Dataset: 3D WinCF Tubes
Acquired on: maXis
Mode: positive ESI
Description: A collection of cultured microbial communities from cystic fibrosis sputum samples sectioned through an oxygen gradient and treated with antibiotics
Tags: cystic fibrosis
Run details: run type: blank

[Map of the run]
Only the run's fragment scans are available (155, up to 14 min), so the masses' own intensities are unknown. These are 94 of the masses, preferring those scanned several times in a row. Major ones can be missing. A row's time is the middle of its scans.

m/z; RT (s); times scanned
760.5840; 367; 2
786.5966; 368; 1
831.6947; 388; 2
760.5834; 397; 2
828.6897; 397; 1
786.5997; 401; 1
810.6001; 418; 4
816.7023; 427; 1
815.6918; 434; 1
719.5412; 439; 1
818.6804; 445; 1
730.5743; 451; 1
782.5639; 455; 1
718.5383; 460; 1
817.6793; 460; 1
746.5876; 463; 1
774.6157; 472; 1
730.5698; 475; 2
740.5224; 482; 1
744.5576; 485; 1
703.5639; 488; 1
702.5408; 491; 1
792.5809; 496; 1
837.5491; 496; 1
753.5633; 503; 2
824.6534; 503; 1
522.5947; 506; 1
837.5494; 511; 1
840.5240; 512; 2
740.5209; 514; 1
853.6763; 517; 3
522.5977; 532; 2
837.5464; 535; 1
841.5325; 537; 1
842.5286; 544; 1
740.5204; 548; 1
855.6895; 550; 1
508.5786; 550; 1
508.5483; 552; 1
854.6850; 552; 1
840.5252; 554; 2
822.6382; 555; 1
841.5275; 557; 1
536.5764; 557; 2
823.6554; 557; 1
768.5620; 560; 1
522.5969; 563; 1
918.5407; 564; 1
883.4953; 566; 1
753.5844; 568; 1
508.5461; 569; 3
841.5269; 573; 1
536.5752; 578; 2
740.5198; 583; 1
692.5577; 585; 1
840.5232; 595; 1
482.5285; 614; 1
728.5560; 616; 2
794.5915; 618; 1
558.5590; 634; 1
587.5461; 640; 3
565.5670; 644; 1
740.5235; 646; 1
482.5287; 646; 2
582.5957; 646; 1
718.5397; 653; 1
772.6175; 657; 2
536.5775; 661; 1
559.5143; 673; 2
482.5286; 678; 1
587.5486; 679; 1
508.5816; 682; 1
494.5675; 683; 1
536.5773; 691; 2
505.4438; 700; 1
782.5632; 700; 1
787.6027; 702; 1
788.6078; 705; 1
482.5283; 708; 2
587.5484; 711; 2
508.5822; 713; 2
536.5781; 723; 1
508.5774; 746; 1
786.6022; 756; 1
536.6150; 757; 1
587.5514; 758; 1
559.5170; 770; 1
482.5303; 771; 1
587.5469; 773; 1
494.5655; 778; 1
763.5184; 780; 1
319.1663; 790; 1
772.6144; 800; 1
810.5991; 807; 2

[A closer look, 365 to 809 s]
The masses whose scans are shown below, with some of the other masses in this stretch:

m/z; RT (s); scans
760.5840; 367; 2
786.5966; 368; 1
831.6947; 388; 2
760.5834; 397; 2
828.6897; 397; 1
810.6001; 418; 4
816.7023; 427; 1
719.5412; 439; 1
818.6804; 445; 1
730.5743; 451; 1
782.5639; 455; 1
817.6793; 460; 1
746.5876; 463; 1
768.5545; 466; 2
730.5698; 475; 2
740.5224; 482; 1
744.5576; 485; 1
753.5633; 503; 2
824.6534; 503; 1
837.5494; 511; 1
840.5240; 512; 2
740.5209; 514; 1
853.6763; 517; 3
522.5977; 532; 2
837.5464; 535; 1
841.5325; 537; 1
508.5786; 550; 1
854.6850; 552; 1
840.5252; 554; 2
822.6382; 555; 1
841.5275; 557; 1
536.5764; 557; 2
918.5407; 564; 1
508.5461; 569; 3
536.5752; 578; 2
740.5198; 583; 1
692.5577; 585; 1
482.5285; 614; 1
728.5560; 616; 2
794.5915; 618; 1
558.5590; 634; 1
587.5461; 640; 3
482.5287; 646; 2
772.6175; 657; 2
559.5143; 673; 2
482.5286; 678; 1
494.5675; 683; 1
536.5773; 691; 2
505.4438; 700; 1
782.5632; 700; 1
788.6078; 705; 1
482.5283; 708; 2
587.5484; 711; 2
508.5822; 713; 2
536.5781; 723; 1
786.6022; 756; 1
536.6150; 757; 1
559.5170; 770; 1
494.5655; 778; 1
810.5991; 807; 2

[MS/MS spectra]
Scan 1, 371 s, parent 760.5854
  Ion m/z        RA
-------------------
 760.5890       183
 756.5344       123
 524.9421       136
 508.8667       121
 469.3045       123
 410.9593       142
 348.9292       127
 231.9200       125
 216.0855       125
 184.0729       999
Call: Fragments are those of a phosphatidylcholine. Mass fits PC 34:1, C42H82NO8P, as [M+H]+. Sum composition; the individual chains are not resolved.
Peak formulas, by exact mass: 216.0855 C9H14NO5+; 760.5890 precursor

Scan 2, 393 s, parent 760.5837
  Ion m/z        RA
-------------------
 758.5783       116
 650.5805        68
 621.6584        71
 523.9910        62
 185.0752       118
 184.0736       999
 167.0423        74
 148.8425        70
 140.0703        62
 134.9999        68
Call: [M+H]+ of PC 34:1, C42H82NO8P (rule-based lipid annotation). Only the total of carbons and double bonds is known.
Peak formulas, by exact mass: 140.0703 C7H10NO2+

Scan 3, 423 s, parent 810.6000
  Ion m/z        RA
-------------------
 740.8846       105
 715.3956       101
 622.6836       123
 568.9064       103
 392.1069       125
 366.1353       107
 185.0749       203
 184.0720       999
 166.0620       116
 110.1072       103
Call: [M+H]+ of PC 38:4, C46H84NO8P (rule-based lipid annotation). Sum composition; the individual chains are not resolved.
Peak formulas, by exact mass: 166.0620 C5H13NO3P+

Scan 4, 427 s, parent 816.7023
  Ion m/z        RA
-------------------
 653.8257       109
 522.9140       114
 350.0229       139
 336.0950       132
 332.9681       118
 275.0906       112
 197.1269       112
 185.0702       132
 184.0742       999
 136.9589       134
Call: Best ion formula, uncertain: C47H96N2O6P+. What was isolated is the M+1 isotope of that ion.

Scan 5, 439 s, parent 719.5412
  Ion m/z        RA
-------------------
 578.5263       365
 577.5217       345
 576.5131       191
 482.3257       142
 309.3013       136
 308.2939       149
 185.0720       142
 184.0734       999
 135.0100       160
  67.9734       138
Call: Best ion formula, uncertain: C39H77NO8P+. What was isolated is the M+1 isotope of that ion.

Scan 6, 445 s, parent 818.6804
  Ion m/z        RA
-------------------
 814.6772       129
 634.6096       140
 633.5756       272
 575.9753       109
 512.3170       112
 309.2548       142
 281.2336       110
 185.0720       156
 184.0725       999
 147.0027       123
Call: Tentatively the lipid PC O-38:2 (C46H90NO7P, [M+NH4]+). What was isolated is the M+1 isotope of that ion.

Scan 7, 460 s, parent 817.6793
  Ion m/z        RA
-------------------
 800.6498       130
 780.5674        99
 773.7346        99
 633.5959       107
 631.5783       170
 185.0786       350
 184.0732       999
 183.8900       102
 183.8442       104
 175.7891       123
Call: Probably PC O-38:2, C46H90NO7P, as [M+NH4]+.
Peak formulas, by exact mass: 631.5783 C38H80O4P+; 800.6498 C46H91NO7P+ loss of NH3

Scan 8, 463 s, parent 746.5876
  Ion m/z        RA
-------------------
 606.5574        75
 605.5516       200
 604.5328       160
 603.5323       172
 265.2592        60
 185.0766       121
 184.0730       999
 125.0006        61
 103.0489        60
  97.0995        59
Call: Fragments with one fitting formula: 103.0489 C3H7N2O2+, 97.0995 C7H13+.

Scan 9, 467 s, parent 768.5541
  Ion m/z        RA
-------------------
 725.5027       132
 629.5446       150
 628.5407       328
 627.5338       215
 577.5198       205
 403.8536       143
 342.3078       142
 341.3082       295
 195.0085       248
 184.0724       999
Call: Best ion formula, uncertain: C43H79NO8P+.
Peak formulas, by exact mass: 627.5338 C41H71O4+; 628.5407 C37H75NO4P+; 725.5027 C41H74O8P+ loss of C2H5N

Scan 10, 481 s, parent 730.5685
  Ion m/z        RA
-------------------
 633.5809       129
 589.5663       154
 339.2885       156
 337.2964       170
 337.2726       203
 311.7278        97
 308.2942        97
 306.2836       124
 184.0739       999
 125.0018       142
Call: Best ion formula, uncertain: C41H81NO7P+.
Peak formulas, by exact mass: 308.2942 C20H38NO+; 337.2726 C21H37O3+; 339.2885 C21H39O3+; 589.5663 C36H78O3P+; 633.5809 C41H77O4+ loss of H4NO3P

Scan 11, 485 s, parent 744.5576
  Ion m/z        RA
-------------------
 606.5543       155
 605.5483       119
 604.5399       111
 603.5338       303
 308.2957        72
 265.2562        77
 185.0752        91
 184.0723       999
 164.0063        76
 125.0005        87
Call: Best ion formula, uncertain: C41H79NO8P+.
Peak formulas, by exact mass: 125.0005 C2H6O4P+; 308.2957 C20H38NO+; 603.5338 C39H71O4+; 605.5483 C39H73O4+

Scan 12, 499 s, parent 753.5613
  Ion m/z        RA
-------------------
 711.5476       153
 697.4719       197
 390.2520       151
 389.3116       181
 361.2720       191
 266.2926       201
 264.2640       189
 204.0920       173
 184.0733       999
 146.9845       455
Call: Best ion formula, uncertain: C43H79NO7P+.

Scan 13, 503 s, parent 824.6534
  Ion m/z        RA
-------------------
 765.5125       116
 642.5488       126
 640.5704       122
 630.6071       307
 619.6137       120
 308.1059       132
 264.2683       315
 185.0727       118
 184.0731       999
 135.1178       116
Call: [M+H]+ of PC O-40:4, C48H90NO7P (rule-based lipid annotation). Only the total of carbons and double bonds is known.
Peak formulas, by exact mass: 264.2683 C18H34N+; 619.6137 C45H79+

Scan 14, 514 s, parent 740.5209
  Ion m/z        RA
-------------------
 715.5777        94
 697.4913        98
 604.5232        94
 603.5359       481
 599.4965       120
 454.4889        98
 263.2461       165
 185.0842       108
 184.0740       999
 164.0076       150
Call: Best ion formula, uncertain: C41H75NO8P+.
Peak formulas, by exact mass: 603.5359 C39H71O4+

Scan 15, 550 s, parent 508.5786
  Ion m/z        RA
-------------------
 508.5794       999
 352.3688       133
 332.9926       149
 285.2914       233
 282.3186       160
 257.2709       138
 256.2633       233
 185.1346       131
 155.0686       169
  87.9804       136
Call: Best ion formula, uncertain: C35H74N+. This scan alone may not settle the call.

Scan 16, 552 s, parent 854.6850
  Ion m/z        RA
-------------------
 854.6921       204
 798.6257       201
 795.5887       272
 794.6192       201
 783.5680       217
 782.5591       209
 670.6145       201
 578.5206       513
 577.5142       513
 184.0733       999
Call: Best ion formula, uncertain: C49H94N2O7P+. What was isolated is the M+1 isotope of that ion.

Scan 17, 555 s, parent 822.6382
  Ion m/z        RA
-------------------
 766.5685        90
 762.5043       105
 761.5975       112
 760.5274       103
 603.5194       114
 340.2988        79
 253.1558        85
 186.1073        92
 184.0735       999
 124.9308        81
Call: ether phosphatidylcholine; PC O-40:5; C48H88NO7P; [M+H]+.
Peak formulas, by exact mass: 340.2988 C24H38N+; 766.5685 C44H81NO7P+ loss of C4H8

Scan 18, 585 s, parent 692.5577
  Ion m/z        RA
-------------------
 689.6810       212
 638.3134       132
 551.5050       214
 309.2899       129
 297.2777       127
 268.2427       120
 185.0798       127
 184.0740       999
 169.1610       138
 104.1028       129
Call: Lipid: PC O-30:0 (C38H78NO7P, [M+H]+). Sum composition; the individual chains are not resolved.
Peak formulas, by exact mass: 297.2777 C19H37O2+; 551.5050 C35H67O4+

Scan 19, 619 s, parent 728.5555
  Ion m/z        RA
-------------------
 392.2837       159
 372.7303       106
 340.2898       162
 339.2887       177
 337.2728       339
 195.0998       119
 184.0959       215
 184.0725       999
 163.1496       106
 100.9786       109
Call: Formula only (level 4): ion C41H79NO7P+; adduct uncertain.
Peak formulas, by exact mass: 184.0959 C9H14NO3+; 195.0998 C11H15O3+; 337.2728 C21H37O3+; 339.2887 C21H39O3+

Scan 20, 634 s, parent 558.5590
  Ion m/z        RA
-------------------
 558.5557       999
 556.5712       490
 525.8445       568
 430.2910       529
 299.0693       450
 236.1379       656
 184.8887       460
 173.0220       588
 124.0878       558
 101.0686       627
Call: Best ion formula, uncertain: C36H73NNaO+. This ion alone may not settle the call. Some main peaks are unassigned, so the spectrum may be mixed.

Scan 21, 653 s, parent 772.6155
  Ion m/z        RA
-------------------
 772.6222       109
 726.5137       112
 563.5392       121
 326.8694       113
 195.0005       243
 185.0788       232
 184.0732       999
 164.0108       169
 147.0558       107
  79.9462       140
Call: Tentatively the lipid PC O-36:2 (C44H86NO7P, [M+H]+). This scan alone may not settle the call.
Peak formulas, by exact mass: 164.0108 C4H7NO4P+; 563.5392 C37H71O3+; 772.6222 precursor

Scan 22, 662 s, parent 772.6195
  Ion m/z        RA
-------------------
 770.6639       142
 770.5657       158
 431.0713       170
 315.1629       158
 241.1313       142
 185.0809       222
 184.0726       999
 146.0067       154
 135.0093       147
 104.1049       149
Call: [M+H]+ of PC O-36:2, C44H86NO7P (rule-based lipid annotation).
Peak formulas, by exact mass: 185.0809 C9H13O4+

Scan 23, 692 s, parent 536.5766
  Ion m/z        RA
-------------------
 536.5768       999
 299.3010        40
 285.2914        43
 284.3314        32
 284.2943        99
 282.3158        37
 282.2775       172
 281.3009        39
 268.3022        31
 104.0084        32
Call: Formula candidates: C36H74NO+ 0.20.

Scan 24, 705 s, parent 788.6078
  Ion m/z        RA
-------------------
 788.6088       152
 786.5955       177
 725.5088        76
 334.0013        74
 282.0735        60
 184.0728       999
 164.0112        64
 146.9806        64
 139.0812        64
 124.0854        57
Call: Best ion formula, uncertain: C44H85NO8P+. What was isolated is the M+2 isotope of that ion.

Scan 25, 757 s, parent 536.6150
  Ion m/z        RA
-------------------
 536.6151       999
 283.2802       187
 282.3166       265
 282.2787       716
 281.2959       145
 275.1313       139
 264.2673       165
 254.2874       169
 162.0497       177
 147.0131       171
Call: Best ion formula, uncertain: C37H78N+. This scan alone may not settle the call. Some main peaks are unassigned, so the spectrum may be mixed.

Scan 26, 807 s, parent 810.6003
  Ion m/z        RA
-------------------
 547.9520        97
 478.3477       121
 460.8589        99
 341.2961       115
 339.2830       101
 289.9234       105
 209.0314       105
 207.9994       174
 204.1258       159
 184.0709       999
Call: PC 38:4, C46H84NO8P, [M+H]+; phosphatidylcholine by its class-specific fragments.
Peak formulas, by exact mass: 207.9994 C5H7NO6P+

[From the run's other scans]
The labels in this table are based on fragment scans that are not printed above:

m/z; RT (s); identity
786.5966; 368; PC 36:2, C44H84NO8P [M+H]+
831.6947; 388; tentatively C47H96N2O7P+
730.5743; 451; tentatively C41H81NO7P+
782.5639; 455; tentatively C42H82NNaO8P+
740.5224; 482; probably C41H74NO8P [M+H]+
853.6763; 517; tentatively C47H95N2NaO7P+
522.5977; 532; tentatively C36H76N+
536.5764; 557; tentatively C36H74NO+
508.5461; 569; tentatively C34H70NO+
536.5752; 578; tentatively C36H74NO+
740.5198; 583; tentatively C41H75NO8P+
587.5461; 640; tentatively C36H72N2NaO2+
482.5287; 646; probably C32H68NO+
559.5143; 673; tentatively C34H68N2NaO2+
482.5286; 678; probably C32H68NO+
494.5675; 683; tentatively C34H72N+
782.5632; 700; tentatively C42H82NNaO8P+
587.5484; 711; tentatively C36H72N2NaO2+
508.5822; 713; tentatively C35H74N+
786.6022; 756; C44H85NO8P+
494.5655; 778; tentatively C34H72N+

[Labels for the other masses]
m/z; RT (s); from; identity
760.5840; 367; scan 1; PC 34:1, C42H82NO8P [M+H]+
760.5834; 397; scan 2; PC 34:1, C42H82NO8P [M+H]+
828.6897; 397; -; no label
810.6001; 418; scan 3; PC 38:4, C46H84NO8P [M+H]+
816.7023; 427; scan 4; perhaps an isotope peak of C47H96N2O6P+
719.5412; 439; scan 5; perhaps an isotope peak of C39H77NO8P+
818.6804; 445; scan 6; perhaps an isotope peak of C46H94N2O7P+
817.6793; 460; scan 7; likely PC O-38:2, C46H90NO7P [M+NH4]+
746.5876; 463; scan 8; no label
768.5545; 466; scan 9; tentatively C43H79NO8P+
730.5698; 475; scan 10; tentatively C41H81NO7P+
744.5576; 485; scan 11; tentatively C41H79NO8P+
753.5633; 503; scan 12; perhaps an isotope peak of C43H79NO7P+
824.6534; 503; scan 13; PC O-40:4, C48H90NO7P [M+H]+
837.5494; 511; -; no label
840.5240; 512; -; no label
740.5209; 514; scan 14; tentatively C41H75NO8P+
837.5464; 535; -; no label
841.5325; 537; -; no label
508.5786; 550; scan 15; tentatively C35H74N+
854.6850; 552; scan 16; perhaps an isotope peak of C49H94N2O7P+
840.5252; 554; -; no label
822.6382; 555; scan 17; PC O-40:5, C48H88NO7P [M+H]+
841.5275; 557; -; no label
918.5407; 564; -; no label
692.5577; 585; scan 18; PC O-30:0, C38H78NO7P [M+H]+
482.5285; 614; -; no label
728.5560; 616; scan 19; C41H79NO7P+
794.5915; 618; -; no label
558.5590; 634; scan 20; tentatively C36H73NNaO+ (the spectrum may be mixed)
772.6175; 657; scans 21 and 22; PC O-36:2, C44H86NO7P [M+H]+
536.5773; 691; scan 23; no label
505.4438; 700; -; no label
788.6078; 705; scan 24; perhaps an isotope peak of C44H85NO8P+
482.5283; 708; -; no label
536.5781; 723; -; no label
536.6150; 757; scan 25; tentatively C37H78N+ (the spectrum may be mixed)
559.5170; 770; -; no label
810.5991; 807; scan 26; PC 38:4, C46H84NO8P [M+H]+